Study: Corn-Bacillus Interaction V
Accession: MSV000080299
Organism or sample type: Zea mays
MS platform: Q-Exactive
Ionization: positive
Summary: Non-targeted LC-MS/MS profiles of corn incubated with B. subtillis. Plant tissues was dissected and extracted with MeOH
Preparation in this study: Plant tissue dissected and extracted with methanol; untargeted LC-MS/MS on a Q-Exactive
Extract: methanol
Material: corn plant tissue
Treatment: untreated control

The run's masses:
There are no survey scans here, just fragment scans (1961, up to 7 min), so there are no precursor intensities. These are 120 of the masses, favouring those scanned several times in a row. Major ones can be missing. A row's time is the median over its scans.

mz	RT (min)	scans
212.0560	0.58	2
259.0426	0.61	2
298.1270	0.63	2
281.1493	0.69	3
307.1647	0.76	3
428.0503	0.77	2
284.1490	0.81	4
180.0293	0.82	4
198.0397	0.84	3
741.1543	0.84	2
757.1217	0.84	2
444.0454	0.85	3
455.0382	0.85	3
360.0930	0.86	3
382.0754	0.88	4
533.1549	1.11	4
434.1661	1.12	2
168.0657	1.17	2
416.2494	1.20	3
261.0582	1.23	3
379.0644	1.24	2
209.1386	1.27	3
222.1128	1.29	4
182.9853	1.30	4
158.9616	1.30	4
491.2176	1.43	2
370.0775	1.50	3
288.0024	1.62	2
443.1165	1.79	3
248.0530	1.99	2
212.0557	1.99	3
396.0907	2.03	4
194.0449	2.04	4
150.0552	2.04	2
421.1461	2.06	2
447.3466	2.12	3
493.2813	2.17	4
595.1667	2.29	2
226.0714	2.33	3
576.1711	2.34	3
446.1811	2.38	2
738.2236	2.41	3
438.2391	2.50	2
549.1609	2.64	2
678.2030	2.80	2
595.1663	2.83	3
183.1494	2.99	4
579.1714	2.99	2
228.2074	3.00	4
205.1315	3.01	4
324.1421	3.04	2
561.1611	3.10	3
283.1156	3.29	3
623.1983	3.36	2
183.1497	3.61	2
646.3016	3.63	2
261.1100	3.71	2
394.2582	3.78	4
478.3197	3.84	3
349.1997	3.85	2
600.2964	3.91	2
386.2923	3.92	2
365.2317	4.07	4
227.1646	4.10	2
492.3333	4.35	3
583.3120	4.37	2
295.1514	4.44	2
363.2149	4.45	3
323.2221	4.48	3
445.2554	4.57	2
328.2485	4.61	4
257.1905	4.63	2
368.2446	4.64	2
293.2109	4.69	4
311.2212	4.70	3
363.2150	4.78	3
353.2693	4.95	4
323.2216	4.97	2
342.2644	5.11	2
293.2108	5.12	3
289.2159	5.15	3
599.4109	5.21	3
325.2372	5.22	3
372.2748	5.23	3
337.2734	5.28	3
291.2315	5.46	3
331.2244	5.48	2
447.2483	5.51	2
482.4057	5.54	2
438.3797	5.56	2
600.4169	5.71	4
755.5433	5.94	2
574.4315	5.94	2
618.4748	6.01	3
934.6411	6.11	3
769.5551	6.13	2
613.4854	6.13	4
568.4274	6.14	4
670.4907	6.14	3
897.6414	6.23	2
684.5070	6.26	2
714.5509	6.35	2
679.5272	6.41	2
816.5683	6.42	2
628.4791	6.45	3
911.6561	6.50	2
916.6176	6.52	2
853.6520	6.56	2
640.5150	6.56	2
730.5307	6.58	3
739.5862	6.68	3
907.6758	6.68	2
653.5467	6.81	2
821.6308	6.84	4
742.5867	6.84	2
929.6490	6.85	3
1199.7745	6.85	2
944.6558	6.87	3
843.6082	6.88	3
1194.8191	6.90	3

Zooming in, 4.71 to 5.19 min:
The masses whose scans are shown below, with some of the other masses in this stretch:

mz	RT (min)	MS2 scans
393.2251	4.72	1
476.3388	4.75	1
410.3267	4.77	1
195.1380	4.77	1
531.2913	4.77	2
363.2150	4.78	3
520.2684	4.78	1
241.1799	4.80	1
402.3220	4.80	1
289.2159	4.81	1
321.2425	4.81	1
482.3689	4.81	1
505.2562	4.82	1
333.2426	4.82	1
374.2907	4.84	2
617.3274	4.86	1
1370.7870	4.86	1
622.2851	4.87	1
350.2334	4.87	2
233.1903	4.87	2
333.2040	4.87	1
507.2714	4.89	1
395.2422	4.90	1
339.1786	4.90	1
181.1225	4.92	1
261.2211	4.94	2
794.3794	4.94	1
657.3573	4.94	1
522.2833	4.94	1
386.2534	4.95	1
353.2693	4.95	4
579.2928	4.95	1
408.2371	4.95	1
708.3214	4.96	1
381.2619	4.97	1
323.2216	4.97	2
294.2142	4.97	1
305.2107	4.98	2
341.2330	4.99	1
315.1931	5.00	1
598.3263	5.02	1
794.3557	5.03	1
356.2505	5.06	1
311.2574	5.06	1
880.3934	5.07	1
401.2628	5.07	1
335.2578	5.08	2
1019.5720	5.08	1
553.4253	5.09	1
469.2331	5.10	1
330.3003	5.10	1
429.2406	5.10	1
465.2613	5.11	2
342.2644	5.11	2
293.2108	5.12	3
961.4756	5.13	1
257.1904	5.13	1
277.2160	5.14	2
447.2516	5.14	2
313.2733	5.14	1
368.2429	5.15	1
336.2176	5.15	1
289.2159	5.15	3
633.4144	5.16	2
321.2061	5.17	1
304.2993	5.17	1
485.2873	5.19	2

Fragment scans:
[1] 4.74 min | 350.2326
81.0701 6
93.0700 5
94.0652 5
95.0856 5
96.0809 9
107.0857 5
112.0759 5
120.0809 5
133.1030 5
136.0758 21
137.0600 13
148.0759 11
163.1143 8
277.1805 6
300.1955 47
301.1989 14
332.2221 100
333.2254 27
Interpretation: The ion is C20H32NO4+. Confidence 1.00.
Annotated peaks:
- m/z 81.0701 C6H9+
- m/z 93.0700 C7H9+
- m/z 94.0652 C6H8N+
- m/z 95.0856 C7H11+
- m/z 96.0809 C6H10N+
- m/z 107.0857 C8H11+
- m/z 112.0759 C6H10NO+
- m/z 120.0809 C8H10N+
- m/z 136.0758 C8H10NO+
- m/z 137.0600 C8H9O2+
- m/z 148.0759 C9H10NO+
- m/z 277.1805 C17H25O3+ loss of C3H7NO
- m/z 300.1955 C19H26NO2+
- m/z 332.2221 C20H30NO3+ loss of H2O

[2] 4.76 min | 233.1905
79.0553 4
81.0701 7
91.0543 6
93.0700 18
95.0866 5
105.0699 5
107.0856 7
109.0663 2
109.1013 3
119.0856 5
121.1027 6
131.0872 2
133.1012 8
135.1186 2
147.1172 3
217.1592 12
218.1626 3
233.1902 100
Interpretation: The ion is C16H25O+. Confidence 0.98.
Annotated peaks:
- m/z 79.0553 C6H7+
- m/z 81.0701 C6H9+
- m/z 91.0543 C7H7+
- m/z 93.0700 C7H9+
- m/z 95.0866 C7H11+
- m/z 105.0699 C8H9+
- m/z 107.0856 C8H11+
- m/z 109.1013 C8H13+
- m/z 119.0856 C9H11+
- m/z 133.1012 C10H13+
- m/z 147.1172 C11H15+ loss of C5H10O
- m/z 217.1592 C15H21O+ loss of CH4
- m/z 233.1902 C16H25O+ (precursor)

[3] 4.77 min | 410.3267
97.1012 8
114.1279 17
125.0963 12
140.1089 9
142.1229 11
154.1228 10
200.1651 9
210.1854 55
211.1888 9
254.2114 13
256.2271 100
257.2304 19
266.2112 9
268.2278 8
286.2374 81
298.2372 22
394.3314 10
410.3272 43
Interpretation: The ion is C24H44NO4+. Confidence 0.98.
Annotated peaks:
- m/z 97.1012 C7H13+
- m/z 114.1279 C7H16N+
- m/z 125.0963 C8H13O+
- m/z 142.1229 C8H16NO+
- m/z 154.1228 C9H16NO+
- m/z 200.1651 C11H22NO2+
- m/z 210.1854 C13H24NO+
- m/z 254.2114 C15H28NO2+
- m/z 256.2271 C15H30NO2+
- m/z 266.2112 C16H28NO2+
- m/z 268.2278 C16H30NO2+
- m/z 286.2374 C16H32NO3+
- m/z 298.2372 C17H32NO3+
- m/z 410.3272 C24H44NO4+ (precursor)

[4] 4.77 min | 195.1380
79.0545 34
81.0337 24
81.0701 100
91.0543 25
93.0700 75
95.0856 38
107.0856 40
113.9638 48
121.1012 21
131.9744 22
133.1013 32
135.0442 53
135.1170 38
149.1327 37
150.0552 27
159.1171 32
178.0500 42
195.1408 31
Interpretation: The ion is C12H19O2+. Possibly formed in the source. Confidence 1.00.
Annotated peaks:
- m/z 79.0545 C6H7+
- m/z 81.0337 C5H5O+
- m/z 81.0701 C6H9+
- m/z 91.0543 C7H7+
- m/z 93.0700 C7H9+
- m/z 95.0856 C7H11+
- m/z 107.0856 C8H11+ loss of C4H8O2
- m/z 121.1012 C9H13+ loss of C3H6O2
- m/z 133.1013 C10H13+ loss of C2H6O2
- m/z 135.1170 C10H15+ loss of C2H4O2
- m/z 149.1327 C11H17+ loss of CH2O2
- m/z 159.1171 C12H15+ loss of 2 H2O

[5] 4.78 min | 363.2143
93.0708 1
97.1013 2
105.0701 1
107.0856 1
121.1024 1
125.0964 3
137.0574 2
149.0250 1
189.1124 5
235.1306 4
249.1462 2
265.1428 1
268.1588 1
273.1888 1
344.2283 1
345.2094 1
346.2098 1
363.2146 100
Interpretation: Best ion formula, uncertain: C19H32NaO5+. Confidence 0.74.
Annotated peaks:
- m/z 93.0708 C7H9+
- m/z 97.1013 C7H13+
- m/z 105.0701 C8H9+
- m/z 107.0856 C8H11+
- m/z 125.0964 C8H13O+
- m/z 137.0574 C6H10NaO2+
- m/z 189.1124 C9H17O4+
- m/z 235.1306 C12H20NaO3+
- m/z 249.1462 C13H22NaO3+
- m/z 346.2098 C19H31NaO4+•
- m/z 363.2146 C19H32NaO5+ (precursor)

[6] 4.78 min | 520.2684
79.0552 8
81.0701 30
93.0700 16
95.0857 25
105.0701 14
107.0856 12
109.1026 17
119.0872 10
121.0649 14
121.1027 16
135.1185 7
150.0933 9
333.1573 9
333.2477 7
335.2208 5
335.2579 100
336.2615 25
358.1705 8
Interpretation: The ion is C24H43NO9P+. Confidence 0.99. Class: Glycerophospholipids.
Annotated peaks:
- m/z 79.0552 C6H7+
- m/z 81.0701 C6H9+
- m/z 93.0700 C7H9+
- m/z 95.0857 C7H11+
- m/z 105.0701 C8H9+
- m/z 107.0856 C8H11+
- m/z 121.0649 C8H9O+
- m/z 335.2208 C20H31O4+
- m/z 335.2579 C21H35O3+

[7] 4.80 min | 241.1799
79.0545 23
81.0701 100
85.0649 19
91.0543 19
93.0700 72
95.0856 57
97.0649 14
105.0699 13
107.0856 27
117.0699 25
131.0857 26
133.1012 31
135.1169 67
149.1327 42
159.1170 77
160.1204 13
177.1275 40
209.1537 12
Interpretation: A weak lead: FA 12:2;O ethyl ester, C14H24O3, [M+H]+. Confidence 0.57.
Annotated peaks:
- m/z 79.0545 C6H7+
- m/z 81.0701 C6H9+
- m/z 85.0649 C5H9O+
- m/z 91.0543 C7H7+
- m/z 93.0700 C7H9+
- m/z 95.0856 C7H11+
- m/z 97.0649 C6H9O+
- m/z 105.0699 C8H9+
- m/z 107.0856 C8H11+
- m/z 117.0699 C9H9+
- m/z 131.0857 C10H11+
- m/z 135.1169 C10H15+
- m/z 149.1327 C11H17+ loss of C3H8O3
- m/z 159.1170 C12H15+
- m/z 177.1275 C12H17O+
- m/z 209.1537 C13H21O2+ loss of CH4O

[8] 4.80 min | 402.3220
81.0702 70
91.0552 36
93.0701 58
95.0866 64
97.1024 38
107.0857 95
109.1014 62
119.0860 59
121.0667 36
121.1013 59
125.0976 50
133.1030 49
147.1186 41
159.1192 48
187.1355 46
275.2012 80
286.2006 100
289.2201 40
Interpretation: Best ion formula, uncertain: C22H44NO5+. Confidence 0.78.
Annotated peaks:
- m/z 81.0702 C6H9+
- m/z 91.0552 C7H7+
- m/z 93.0701 C7H9+
- m/z 95.0866 C7H11+
- m/z 107.0857 C8H11+
- m/z 109.1014 C8H13+
- m/z 119.0860 C9H11+
- m/z 121.1013 C9H13+
- m/z 187.1355 C13H17N+•
- m/z 286.2006 C15H28NO4+

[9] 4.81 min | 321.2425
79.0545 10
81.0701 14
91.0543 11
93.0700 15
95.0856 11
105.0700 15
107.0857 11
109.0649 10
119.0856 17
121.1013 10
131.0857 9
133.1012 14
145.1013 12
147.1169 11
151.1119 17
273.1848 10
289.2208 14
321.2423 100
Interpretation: The ion is C20H33O3+. Confidence 1.00.
Annotated peaks:
- m/z 79.0545 C6H7+
- m/z 81.0701 C6H9+
- m/z 91.0543 C7H7+
- m/z 93.0700 C7H9+
- m/z 95.0856 C7H11+
- m/z 105.0700 C8H9+
- m/z 107.0857 C8H11+
- m/z 109.0649 C7H9O+
- m/z 119.0856 C9H11+
- m/z 121.1013 C9H13+
- m/z 131.0857 C10H11+
- m/z 133.1012 C10H13+
- m/z 145.1013 C11H13+
- m/z 147.1169 C11H15+
- m/z 151.1119 C10H15O+
- m/z 273.1848 C18H25O2+
- m/z 321.2423 C20H33O3+ (precursor)

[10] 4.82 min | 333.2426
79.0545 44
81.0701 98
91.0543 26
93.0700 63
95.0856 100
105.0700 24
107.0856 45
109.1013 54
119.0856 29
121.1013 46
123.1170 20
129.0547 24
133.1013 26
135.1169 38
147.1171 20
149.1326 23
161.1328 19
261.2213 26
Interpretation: The ion is C21H33O3+. Confidence 1.00.
Annotated peaks:
- m/z 79.0545 C6H7+
- m/z 81.0701 C6H9+
- m/z 91.0543 C7H7+
- m/z 93.0700 C7H9+
- m/z 95.0856 C7H11+
- m/z 105.0700 C8H9+
- m/z 107.0856 C8H11+
- m/z 109.1013 C8H13+
- m/z 119.0856 C9H11+
- m/z 121.1013 C9H13+
- m/z 123.1170 C9H15+
- m/z 129.0547 C6H9O3+
- m/z 133.1013 C10H13+
- m/z 135.1169 C10H15+
- m/z 147.1171 C11H15+
- m/z 149.1326 C11H17+
- m/z 161.1328 C12H17+
- m/z 261.2213 C18H29O+ loss of C3H4O2

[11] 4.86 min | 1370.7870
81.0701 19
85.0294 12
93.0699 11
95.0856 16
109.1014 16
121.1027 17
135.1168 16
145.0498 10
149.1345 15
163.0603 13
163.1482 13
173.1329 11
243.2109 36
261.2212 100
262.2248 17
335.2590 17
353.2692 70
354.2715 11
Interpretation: Fragments with one fitting formula: 173.1329 C13H17+, 163.1482 C12H19+, 135.1168 C10H15+, 109.1014 C8H13+, 95.0856 C7H11+, 93.0699 C7H9+, 85.0294 C4H5O2+, 81.0701 C6H9+. No formula scored well. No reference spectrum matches.

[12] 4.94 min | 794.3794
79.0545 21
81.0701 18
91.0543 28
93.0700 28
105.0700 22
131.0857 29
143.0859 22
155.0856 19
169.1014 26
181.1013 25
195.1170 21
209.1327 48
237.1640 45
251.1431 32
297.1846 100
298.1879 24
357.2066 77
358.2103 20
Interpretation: Fragments with one fitting formula: 169.1014 C13H13+, 155.0856 C12H11+, 143.0859 C11H11+, 131.0857 C10H11+, 105.0700 C8H9+, 93.0700 C7H9+, 91.0543 C7H7+, 81.0701 C6H9+, 79.0545 C6H7+. No formula scored well. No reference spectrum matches.

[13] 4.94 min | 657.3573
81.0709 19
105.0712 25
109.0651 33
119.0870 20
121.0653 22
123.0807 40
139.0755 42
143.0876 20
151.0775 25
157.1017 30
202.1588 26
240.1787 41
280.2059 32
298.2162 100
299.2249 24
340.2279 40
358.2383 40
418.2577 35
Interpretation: Fragments with one fitting formula: 157.1017 C12H13+, 121.0653 C8H9O+, 81.0709 C6H9+. No formula scored well. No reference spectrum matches.

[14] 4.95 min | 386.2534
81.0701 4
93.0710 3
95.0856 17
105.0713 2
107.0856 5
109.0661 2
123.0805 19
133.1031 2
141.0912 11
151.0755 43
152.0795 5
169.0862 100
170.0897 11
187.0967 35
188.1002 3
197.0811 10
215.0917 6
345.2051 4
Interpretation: C20H36NO6+; most likely C20H32O6 as [M+NH4]+. No structure assigned. Confidence 0.86.
Annotated peaks:
- m/z 81.0701 C6H9+
- m/z 95.0856 C7H11+
- m/z 107.0856 C8H11+
- m/z 123.0805 C8H11O+
- m/z 141.0912 C8H13O2+
- m/z 151.0755 C9H11O2+
- m/z 169.0862 C9H13O3+
- m/z 187.0967 C9H15O4+
- m/z 197.0811 C10H13O4+
- m/z 215.0917 C10H15O5+

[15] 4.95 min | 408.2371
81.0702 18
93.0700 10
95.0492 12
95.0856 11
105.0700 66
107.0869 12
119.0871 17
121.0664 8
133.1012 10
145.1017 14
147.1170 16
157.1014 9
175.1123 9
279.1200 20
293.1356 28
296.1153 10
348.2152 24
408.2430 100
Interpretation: Precursor loses C2H4O2 to 348.2152. Fragments with one fitting formula: 157.1014 C12H13+, 147.1170 C11H15+, 145.1017 C11H13+, 133.1012 C10H13+, 105.0700 C8H9+, 95.0856 C7H11+, 93.0700 C7H9+, 81.0702 C6H9+. No formula scored well. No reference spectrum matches.

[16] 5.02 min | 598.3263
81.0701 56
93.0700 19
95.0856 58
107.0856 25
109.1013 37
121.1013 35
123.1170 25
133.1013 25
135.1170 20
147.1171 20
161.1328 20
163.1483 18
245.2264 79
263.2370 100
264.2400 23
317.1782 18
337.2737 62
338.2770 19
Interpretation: A weak lead: SQMG 18:2, C27H48O11S, [M+NH4]+. Confidence 0.56.
Annotated peaks:
- m/z 81.0701 C6H9+
- m/z 93.0700 C7H9+
- m/z 95.0856 C7H11+
- m/z 107.0856 C8H11+
- m/z 109.1013 C8H13+
- m/z 121.1013 C9H13+
- m/z 123.1170 C9H15+
- m/z 133.1013 C10H13+
- m/z 135.1170 C10H15+
- m/z 147.1171 C11H15+
- m/z 161.1328 C12H17+
- m/z 163.1483 C12H19+
- m/z 245.2264 C18H29+
- m/z 263.2370 C18H31O+
- m/z 317.1782 C16H29O4S+
- m/z 337.2737 C21H37O3+

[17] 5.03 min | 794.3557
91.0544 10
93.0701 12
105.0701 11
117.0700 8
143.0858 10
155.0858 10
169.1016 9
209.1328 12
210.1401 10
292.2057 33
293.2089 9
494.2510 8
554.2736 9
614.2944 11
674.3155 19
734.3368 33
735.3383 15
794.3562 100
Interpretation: Precursor loses C2H4O2 to 734.3368, C6H12O6 to 614.2944. Fragments with one fitting formula: 169.1016 C13H13+, 155.0858 C12H11+, 143.0858 C11H11+, 117.0700 C9H9+, 105.0701 C8H9+, 93.0701 C7H9+, 91.0544 C7H7+. No formula scored well. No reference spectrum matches.

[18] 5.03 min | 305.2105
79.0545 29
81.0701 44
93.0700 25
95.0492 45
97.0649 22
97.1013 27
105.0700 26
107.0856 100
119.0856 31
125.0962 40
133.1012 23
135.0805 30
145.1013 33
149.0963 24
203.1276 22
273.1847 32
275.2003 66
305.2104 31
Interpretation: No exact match. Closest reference: FA 18:2;O3 ([M+H-2H2O]+ 293.2111), shifted by +12.0000 (+C). Ion formula C19H29O3+. The scaffold is a hypothesis.
Annotated peaks:
- m/z 79.0545 C6H7+
- m/z 81.0701 C6H9+
- m/z 93.0700 C7H9+
- m/z 95.0492 C6H7O+
- m/z 97.0649 C6H9O+
- m/z 97.1013 C7H13+
- m/z 105.0700 C8H9+
- m/z 107.0856 C8H11+
- m/z 119.0856 C9H11+
- m/z 125.0962 C8H13O+
- m/z 133.1012 C10H13+
- m/z 135.0805 C9H11O+
- m/z 145.1013 C11H13+
- m/z 149.0963 C10H13O+
- m/z 275.2003 C18H27O2+ loss of CH2O
- m/z 305.2104 C19H29O3+ (precursor)

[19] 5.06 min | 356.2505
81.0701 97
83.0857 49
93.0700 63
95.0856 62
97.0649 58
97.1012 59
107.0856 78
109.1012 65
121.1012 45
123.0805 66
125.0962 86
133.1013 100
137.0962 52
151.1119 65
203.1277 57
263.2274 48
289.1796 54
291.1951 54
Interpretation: Fragments with one fitting formula: 133.1013 C10H13+, 121.1012 C9H13+, 109.1012 C8H13+, 107.0856 C8H11+, 97.1012 C7H13+, 95.0856 C7H11+, 93.0700 C7H9+, 83.0857 C6H11+, 81.0701 C6H9+. No formula scored well. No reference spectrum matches.

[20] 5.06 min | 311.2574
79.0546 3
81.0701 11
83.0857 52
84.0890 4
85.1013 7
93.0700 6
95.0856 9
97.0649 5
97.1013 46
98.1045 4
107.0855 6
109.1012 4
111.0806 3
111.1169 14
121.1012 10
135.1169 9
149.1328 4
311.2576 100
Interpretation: The ion is C19H35O3+. Confidence 1.00. Class: Glycerolipids.
Annotated peaks:
- m/z 79.0546 C6H7+
- m/z 81.0701 C6H9+
- m/z 83.0857 C6H11+
- m/z 85.1013 C6H13+
- m/z 93.0700 C7H9+
- m/z 95.0856 C7H11+
- m/z 97.0649 C6H9O+
- m/z 97.1013 C7H13+
- m/z 107.0855 C8H11+
- m/z 109.1012 C8H13+
- m/z 111.0806 C7H11O+
- m/z 111.1169 C8H15+
- m/z 121.1012 C9H13+
- m/z 135.1169 C10H15+
- m/z 149.1328 C11H17+
- m/z 311.2576 C19H35O3+ (precursor)

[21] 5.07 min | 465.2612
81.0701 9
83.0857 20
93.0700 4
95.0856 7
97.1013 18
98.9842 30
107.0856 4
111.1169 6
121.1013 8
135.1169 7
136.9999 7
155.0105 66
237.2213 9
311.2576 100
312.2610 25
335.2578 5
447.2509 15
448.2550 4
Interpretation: Best ion formula, uncertain: C22H42O8P+. Confidence 0.81.
Annotated peaks:
- m/z 81.0701 C6H9+
- m/z 83.0857 C6H11+
- m/z 95.0856 C7H11+
- m/z 97.1013 C7H13+
- m/z 98.9842 H4O4P+
- m/z 107.0856 C8H11+
- m/z 111.1169 C8H15+
- m/z 121.1013 C9H13+
- m/z 135.1169 C10H15+
- m/z 136.9999 C3H6O4P+
- m/z 155.0105 C3H8O5P+
- m/z 237.2213 C16H29O+
- m/z 311.2576 C19H35O3+
- m/z 335.2578 C21H35O3+
- m/z 447.2509 C22H40O7P+ loss of H2O

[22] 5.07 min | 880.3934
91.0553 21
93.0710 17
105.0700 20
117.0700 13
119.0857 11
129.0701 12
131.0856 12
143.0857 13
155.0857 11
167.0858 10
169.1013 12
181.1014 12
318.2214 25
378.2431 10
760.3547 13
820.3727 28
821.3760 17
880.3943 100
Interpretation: Precursor loses C2H4O2 to 820.3727. Fragments with one fitting formula: 169.1013 C13H13+, 155.0857 C12H11+, 143.0857 C11H11+, 131.0856 C10H11+, 129.0701 C10H9+, 119.0857 C9H11+, 117.0700 C9H9+, 105.0700 C8H9+, 93.0710 C7H9+, 91.0553 C7H7+. No formula scored well. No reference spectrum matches.

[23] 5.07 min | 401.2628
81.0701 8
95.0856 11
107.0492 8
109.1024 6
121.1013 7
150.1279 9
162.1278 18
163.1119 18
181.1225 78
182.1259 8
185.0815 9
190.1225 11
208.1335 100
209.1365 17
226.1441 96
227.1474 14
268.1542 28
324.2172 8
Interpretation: Best ion formula, uncertain: C20H37N2O6+. Confidence 0.57.
Annotated peaks:
- m/z 81.0701 C6H9+
- m/z 95.0856 C7H11+
- m/z 107.0492 C7H7O+
- m/z 121.1013 C9H13+
- m/z 150.1279 C10H16N+
- m/z 162.1278 C11H16N+
- m/z 163.1119 C11H15O+
- m/z 181.1225 C11H17O2+
- m/z 185.0815 C9H13O4+
- m/z 190.1225 C12H16NO+
- m/z 208.1335 C12H18NO2+
- m/z 226.1441 C12H20NO3+
- m/z 268.1542 C14H22NO4+
- m/z 324.2172 C18H30NO4+ loss of C2H7NO2

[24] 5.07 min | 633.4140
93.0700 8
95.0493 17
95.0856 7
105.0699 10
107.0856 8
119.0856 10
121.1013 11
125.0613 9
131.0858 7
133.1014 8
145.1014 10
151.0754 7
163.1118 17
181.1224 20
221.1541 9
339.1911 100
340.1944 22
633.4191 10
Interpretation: Fragments with one fitting formula: 145.1014 C11H13+, 133.1014 C10H13+, 131.0858 C10H11+, 121.1013 C9H13+, 119.0856 C9H11+, 107.0856 C8H11+, 105.0699 C8H9+, 95.0856 C7H11+, 93.0700 C7H9+. No formula scored well. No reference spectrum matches.

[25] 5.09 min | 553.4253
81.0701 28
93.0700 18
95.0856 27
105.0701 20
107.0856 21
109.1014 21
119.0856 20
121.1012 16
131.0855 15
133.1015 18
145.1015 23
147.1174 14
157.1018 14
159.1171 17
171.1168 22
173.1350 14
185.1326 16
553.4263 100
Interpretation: Best ion formula, uncertain: C36H57O4+. Confidence 0.52.
Annotated peaks:
- m/z 81.0701 C6H9+
- m/z 93.0700 C7H9+
- m/z 95.0856 C7H11+
- m/z 105.0701 C8H9+
- m/z 107.0856 C8H11+
- m/z 109.1014 C8H13+
- m/z 119.0856 C9H11+
- m/z 121.1012 C9H13+
- m/z 131.0855 C10H11+
- m/z 133.1015 C10H13+
- m/z 145.1015 C11H13+
- m/z 147.1174 C11H15+
- m/z 157.1018 C12H13+
- m/z 159.1171 C12H15+
- m/z 171.1168 C13H15+
- m/z 185.1326 C14H17+
- m/z 553.4263 C36H57O4+ (precursor)

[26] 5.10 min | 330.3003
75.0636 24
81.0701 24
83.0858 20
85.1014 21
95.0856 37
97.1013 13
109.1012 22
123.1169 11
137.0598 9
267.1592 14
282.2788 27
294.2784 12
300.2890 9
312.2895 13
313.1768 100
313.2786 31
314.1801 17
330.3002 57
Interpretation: Best ion formula, uncertain: C19H40NO3+. Confidence 0.81.
Annotated peaks:
- m/z 81.0701 C6H9+
- m/z 83.0858 C6H11+
- m/z 85.1014 C6H13+
- m/z 95.0856 C7H11+
- m/z 97.1013 C7H13+
- m/z 109.1012 C8H13+
- m/z 123.1169 C9H15+
- m/z 282.2788 C18H36NO+ loss of CH4O2
- m/z 294.2784 C19H36NO+ loss of 2 H2O
- m/z 300.2890 C18H38NO2+ loss of CH2O
- m/z 312.2895 C19H38NO2+ loss of H2O
- m/z 330.3002 C19H40NO3+ (precursor)

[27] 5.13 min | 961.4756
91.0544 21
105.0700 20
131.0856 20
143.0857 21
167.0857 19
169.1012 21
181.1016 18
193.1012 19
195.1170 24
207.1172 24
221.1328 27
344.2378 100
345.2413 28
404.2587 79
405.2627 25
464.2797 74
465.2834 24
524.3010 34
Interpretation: Fragments with one fitting formula: 169.1012 C13H13+, 143.0857 C11H11+, 131.0856 C10H11+, 105.0700 C8H9+, 91.0544 C7H7+. No formula scored well. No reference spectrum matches.

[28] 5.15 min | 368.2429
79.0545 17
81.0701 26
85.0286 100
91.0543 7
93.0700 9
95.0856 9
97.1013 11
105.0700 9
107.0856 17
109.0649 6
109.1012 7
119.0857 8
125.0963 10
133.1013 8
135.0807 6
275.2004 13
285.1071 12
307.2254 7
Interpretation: The ion is C20H34NO5+. Confidence 0.98.
Annotated peaks:
- m/z 79.0545 C6H7+
- m/z 81.0701 C6H9+
- m/z 85.0286 C4H5O2+
- m/z 91.0543 C7H7+
- m/z 93.0700 C7H9+
- m/z 95.0856 C7H11+
- m/z 97.1013 C7H13+
- m/z 105.0700 C8H9+
- m/z 107.0856 C8H11+
- m/z 109.0649 C7H9O+
- m/z 109.1012 C8H13+
- m/z 119.0857 C9H11+
- m/z 125.0963 C8H13O+
- m/z 133.1013 C10H13+
- m/z 135.0807 C9H11O+
- m/z 275.2004 C18H27O2+ loss of C2H7NO3
- m/z 307.2254 C19H31O3+ loss of CH3NO2

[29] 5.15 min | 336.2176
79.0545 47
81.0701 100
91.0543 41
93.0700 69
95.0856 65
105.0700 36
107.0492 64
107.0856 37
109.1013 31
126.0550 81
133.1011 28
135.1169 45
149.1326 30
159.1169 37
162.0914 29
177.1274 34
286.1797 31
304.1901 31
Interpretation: C19H30NO4+; most likely C19H29NO4 as [M+H]+. No structure assigned. Confidence 0.72.
Annotated peaks:
- m/z 79.0545 C6H7+
- m/z 81.0701 C6H9+
- m/z 91.0543 C7H7+
- m/z 93.0700 C7H9+
- m/z 95.0856 C7H11+
- m/z 105.0700 C8H9+
- m/z 107.0492 C7H7O+
- m/z 107.0856 C8H11+
- m/z 109.1013 C8H13+
- m/z 126.0550 C6H8NO2+
- m/z 133.1011 C10H13+
- m/z 135.1169 C10H15+
- m/z 149.1326 C11H17+
- m/z 159.1169 C12H15+
- m/z 162.0914 C10H12NO+
- m/z 177.1274 C12H17O+
- m/z 286.1797 C18H24NO2+
- m/z 304.1901 C18H26NO3+ loss of CH4O

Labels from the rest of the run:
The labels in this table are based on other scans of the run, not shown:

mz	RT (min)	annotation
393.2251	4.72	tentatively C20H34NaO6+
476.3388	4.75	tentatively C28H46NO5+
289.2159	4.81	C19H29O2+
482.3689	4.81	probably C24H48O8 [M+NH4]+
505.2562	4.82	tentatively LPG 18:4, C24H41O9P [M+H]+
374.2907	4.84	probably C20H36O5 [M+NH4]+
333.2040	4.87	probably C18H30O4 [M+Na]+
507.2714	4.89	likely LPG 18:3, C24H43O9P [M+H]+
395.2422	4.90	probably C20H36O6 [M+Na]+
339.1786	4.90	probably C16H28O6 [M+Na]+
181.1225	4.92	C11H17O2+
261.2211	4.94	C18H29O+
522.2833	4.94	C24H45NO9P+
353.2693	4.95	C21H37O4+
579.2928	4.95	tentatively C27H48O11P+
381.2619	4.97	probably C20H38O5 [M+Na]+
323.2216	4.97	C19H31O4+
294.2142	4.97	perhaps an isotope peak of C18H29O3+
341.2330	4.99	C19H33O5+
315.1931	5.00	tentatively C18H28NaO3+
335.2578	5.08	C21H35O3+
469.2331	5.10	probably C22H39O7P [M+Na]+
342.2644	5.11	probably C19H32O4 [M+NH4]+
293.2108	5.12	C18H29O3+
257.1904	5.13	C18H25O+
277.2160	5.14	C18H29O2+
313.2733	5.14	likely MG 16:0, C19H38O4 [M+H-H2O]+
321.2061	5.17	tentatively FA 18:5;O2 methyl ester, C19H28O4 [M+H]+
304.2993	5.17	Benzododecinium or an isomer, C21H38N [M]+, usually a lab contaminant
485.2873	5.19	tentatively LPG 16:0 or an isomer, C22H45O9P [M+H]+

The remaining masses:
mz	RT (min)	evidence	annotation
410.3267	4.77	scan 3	C24H44NO4+
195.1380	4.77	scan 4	C12H19O2+
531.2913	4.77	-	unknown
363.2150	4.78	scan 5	tentatively C19H32NaO5+
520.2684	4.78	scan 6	C24H43NO9P+
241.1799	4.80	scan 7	tentatively FA 12:2;O ethyl ester, C14H24O3 [M+H]+
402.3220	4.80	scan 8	tentatively C22H44NO5+
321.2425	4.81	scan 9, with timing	probably [M+H-2H2O]+ of the molecule that gives 374.2907 (C20H36O5)
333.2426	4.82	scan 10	C21H33O3+
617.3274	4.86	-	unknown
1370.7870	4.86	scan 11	unknown
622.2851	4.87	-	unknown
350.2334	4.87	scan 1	C20H32NO4+
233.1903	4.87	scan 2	C16H25O+
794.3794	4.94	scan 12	unknown
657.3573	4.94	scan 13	unknown
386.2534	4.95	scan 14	probably C20H32O6 [M+NH4]+
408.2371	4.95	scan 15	unknown
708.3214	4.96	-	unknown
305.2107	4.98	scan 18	C19H29O3+
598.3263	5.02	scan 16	tentatively SQMG 18:2, C27H48O11S [M+NH4]+
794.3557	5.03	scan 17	unknown
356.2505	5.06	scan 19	unknown
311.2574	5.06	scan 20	C19H35O3+
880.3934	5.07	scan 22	unknown
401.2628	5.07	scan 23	tentatively C20H37N2O6+
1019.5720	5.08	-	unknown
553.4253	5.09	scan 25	tentatively C36H57O4+
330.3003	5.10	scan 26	tentatively C19H40NO3+
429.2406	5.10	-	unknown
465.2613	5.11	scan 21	tentatively C22H42O8P+
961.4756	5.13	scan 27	unknown
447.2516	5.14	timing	probably [M+H]+ of the molecule that gives 469.2331 (C22H39O7P)
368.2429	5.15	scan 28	C20H34NO5+
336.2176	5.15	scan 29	probably C19H29NO4 [M+H]+
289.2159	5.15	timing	probably [M+H-2H2O]+ of the molecule that gives 342.2644 (C19H32O4)
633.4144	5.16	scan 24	unknown

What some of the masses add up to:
- At 4.84 min, 2 masses probably come from one molecule, C20H36O5: 374.2907 [M+NH4]+ and 321.2425 [M+H-2H2O]+.
- At 5.10 min, 2 masses probably come from one molecule, C22H39O7P: 469.2331 [M+Na]+ and 447.2516 [M+H]+.
- At 5.11 min, 2 masses probably come from one molecule, C19H32O4: 342.2644 [M+NH4]+ and 289.2159 [M+H-2H2O]+.